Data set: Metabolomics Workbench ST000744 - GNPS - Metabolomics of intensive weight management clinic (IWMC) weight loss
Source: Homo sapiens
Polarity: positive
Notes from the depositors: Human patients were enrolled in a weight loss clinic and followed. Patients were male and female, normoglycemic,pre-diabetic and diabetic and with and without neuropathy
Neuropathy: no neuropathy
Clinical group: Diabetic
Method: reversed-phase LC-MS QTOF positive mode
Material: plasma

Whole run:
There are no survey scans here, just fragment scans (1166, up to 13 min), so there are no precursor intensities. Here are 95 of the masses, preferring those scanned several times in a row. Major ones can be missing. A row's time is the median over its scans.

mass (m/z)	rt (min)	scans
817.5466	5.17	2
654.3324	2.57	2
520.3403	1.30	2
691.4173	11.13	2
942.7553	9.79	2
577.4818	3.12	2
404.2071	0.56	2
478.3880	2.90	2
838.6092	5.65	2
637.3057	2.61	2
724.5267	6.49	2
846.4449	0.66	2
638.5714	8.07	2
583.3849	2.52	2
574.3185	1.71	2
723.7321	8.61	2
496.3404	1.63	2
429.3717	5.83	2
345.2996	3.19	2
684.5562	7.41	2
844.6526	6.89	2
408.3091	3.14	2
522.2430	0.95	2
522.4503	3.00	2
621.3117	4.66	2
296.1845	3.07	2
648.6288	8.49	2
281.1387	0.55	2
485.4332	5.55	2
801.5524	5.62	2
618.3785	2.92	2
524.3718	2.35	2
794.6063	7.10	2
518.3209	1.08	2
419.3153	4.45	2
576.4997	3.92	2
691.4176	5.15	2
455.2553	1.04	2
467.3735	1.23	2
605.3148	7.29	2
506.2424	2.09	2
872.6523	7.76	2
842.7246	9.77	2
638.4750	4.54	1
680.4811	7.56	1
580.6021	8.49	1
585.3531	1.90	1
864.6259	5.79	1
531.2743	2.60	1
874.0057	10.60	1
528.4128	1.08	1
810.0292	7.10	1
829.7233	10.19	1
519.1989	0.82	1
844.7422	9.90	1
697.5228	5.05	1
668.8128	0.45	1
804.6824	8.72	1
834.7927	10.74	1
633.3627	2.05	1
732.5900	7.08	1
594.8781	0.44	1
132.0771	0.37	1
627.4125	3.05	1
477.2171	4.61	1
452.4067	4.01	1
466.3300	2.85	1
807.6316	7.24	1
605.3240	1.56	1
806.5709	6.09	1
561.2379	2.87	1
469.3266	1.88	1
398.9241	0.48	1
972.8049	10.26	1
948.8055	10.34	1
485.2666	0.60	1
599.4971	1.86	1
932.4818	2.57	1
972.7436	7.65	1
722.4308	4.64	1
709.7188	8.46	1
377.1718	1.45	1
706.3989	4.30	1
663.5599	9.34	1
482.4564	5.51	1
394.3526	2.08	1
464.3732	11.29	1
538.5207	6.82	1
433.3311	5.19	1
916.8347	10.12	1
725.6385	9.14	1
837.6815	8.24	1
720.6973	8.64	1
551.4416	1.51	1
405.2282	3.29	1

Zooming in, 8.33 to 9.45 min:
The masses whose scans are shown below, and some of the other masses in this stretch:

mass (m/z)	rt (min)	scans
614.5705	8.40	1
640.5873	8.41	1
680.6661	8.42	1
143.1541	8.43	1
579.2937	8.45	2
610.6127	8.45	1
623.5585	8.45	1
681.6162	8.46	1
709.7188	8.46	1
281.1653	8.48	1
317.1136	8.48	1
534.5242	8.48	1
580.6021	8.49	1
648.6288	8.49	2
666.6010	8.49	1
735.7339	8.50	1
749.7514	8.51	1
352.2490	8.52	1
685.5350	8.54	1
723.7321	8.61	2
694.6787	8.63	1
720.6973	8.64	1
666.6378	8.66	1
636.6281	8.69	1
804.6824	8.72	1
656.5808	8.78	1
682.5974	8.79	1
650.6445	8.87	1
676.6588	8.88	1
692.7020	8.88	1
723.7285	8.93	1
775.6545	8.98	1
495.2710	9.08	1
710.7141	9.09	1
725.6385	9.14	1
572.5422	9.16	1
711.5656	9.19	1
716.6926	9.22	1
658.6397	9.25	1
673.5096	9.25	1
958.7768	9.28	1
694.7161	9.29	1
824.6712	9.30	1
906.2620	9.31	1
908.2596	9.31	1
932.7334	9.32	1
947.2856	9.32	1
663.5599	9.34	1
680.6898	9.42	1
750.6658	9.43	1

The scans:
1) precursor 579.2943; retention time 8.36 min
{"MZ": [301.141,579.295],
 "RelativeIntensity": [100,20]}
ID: Best ion formula, uncertain: C32H44NaO8+. This scan alone may not settle the call. (p = 0.79).
Assigned peaks:
  m/z 301.141 C16H22NaO4+
  m/z 579.295 C32H44NaO8+ precursor

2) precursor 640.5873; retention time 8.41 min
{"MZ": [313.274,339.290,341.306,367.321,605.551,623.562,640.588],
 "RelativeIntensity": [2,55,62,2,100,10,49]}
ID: Fragments are those of a diacylglycerol. Mass fits DG 18:0_18:1, C39H74O5, as [M+NH4]+.
Assigned peaks:
  m/z 339.290 C21H39O3+
  m/z 341.306 C21H41O3+
  m/z 605.551 C39H73O4+ (loss of H2O + NH3)
  m/z 623.562 C39H75O5+ (loss of NH3)
  m/z 640.588 C39H78NO5+ precursor

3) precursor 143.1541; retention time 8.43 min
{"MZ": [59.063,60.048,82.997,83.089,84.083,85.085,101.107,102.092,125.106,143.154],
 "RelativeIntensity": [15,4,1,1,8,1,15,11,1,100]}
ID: Best ion formula, uncertain: C8H19N2+. The call may need more than this one scan.

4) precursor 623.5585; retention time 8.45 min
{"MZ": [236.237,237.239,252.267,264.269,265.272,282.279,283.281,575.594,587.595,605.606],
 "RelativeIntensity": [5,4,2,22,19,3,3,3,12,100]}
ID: Elutes with scan 2, and together they fit one molecule, C39H74O5, as [M+NH4]+ there and [M+H]+ here. The ion is then C39H75O5+.

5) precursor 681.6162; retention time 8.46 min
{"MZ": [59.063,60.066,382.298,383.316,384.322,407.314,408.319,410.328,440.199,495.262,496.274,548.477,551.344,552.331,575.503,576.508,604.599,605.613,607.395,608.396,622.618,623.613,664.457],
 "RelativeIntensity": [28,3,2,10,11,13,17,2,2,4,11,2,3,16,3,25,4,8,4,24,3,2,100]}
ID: The ion is C41H81N2O5+. This ion alone may not settle the call.

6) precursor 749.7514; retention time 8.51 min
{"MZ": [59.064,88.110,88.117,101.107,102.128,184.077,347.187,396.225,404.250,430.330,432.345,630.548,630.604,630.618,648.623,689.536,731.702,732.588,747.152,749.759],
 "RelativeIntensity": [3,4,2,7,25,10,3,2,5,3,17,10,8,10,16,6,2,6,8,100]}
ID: Small ions: 102.128 C6H16N+, 101.107 C5H13N2+.

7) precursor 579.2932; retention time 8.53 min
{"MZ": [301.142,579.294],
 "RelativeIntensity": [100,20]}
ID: Best ion formula, uncertain: C32H44NaO8+. This scan alone may not settle the call. (p = 0.78)

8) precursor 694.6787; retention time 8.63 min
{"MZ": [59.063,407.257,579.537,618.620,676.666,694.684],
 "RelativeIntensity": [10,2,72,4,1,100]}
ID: Likely inorganic or metal-containing ion. (p = 0.80)

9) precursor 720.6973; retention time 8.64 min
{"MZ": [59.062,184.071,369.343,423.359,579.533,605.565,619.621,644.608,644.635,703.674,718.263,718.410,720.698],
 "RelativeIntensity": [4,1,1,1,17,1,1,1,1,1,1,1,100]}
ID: Tentative formulas, best first: C45H90N3O3+ 0.38.

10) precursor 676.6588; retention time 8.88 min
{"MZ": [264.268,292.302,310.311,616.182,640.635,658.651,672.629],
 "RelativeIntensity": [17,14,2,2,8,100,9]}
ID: A weak lead: Cer 44:2;O2, C44H85NO3, [M+H]+. (p = 0.99).
Assigned peaks:
  m/z 264.268 C18H34N+
  m/z 292.302 C20H38N+
  m/z 658.651 C44H84NO2+ (loss of H2O)

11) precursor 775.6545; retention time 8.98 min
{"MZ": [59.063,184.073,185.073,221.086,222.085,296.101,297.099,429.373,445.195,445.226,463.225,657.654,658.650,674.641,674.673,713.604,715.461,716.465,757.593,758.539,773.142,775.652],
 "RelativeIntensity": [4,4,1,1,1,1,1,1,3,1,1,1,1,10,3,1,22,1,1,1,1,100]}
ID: Best ion formula, uncertain: C47H87N2O6+. This ion alone may not settle the call.

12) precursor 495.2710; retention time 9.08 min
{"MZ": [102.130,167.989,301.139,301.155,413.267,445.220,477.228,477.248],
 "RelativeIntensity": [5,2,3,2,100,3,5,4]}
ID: Tentative formulas, best first: C25H39N2O8+ 0.10.

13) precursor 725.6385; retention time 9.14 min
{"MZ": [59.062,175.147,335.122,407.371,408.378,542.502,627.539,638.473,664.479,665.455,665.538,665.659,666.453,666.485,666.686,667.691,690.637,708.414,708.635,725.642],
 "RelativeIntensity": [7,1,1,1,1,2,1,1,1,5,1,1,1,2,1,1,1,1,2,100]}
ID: Best ion formula, uncertain: C43H85N2O6+. This ion alone may not settle the call.

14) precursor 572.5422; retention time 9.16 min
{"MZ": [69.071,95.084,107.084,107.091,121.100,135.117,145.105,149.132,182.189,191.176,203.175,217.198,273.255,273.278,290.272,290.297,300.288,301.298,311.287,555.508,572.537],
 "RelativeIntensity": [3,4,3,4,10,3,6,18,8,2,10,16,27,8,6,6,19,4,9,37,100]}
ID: Best ion formula, uncertain: C38H70NO2+.

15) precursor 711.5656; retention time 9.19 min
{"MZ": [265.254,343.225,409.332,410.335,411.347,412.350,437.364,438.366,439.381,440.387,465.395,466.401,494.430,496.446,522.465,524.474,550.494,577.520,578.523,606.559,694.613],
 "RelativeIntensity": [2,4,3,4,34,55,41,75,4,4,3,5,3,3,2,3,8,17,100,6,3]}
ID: Best ion formula, uncertain: C47H76NaO3+. This ion alone may not settle the call.

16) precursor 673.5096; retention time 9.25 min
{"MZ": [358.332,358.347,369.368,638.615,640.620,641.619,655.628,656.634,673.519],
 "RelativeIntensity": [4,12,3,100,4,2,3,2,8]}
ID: Likely inorganic or metal-containing ion. (p = 0.80)

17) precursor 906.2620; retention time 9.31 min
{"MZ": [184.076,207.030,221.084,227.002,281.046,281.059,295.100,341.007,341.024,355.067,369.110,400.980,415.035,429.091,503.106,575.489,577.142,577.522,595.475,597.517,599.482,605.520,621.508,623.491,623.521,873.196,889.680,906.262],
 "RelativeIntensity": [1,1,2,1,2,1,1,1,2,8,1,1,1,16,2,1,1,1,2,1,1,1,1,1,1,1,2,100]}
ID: Likely siloxane background ion. (p = 0.95)

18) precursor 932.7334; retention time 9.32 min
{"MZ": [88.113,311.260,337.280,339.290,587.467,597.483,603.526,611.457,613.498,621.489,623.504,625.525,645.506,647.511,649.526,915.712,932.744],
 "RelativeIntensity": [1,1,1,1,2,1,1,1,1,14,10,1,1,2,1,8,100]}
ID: Best ion formula, uncertain: C59H98NO7+. (p = 0.59).
Assigned peaks:
  m/z 311.260 C19H35O3+
  m/z 339.290 C21H39O3+
  m/z 587.467 C37H63O5+
  m/z 621.489 C41H65O4+
  m/z 623.504 C41H67O4+
  m/z 645.506 C40H69O6+
  m/z 647.511 C39H69NO6+•
  m/z 915.712 C59H95O7+ (loss of NH3)
  m/z 932.744 C59H98NO7+ precursor

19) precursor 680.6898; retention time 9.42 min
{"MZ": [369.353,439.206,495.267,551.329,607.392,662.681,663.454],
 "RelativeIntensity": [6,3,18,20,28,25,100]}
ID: The ion is C44H90NO3+.

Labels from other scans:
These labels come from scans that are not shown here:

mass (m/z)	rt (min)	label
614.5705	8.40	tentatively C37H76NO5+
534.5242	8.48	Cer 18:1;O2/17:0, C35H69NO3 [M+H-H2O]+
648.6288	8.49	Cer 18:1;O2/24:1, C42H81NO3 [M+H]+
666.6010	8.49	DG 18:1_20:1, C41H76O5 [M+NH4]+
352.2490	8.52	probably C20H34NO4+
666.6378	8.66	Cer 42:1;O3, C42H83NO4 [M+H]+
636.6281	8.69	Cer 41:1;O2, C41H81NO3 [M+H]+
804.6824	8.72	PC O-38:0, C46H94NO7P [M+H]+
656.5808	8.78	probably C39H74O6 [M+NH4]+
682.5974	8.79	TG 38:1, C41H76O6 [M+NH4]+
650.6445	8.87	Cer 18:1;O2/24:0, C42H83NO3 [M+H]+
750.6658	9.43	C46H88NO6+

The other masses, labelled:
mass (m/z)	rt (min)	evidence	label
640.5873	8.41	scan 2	DG 18:0_18:1, C39H74O5 [M+NH4]+
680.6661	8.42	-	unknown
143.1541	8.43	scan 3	tentatively C8H19N2+
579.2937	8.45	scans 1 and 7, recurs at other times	tentatively C32H44NaO8+ (perhaps background, or a peak's tail)
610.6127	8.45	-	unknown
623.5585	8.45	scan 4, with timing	probably [M+H]+ of the molecule that gives 640.5873 (DG 18:0_18:1)
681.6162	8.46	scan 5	probably C41H81N2O5+
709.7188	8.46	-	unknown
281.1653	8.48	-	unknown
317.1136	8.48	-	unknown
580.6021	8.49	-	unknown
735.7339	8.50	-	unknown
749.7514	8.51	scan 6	unknown
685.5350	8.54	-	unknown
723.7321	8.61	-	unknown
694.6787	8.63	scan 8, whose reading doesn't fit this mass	unknown
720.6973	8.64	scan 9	unknown
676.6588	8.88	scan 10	tentatively Cer 44:2;O2, C44H85NO3 [M+H]+
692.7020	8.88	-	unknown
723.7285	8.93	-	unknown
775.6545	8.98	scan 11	tentatively C47H87N2O6+
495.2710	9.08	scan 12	unknown
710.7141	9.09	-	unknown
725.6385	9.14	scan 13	tentatively C43H85N2O6+
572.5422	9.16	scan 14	tentatively C38H70NO2+
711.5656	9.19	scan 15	tentatively C47H76NaO3+
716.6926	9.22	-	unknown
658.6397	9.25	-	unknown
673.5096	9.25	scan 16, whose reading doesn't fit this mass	unknown
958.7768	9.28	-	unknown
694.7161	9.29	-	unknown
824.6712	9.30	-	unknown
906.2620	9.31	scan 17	probably a siloxane background ion
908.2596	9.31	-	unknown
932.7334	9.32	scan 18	tentatively C59H98NO7+
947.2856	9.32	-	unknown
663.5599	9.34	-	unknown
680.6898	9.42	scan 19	probably C44H90NO3+

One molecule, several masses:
- At 8.41 min, 2 masses probably come from one molecule, DG 18:0_18:1 (C39H74O5): 640.5873 [M+NH4]+ and 623.5585 [M+H]+.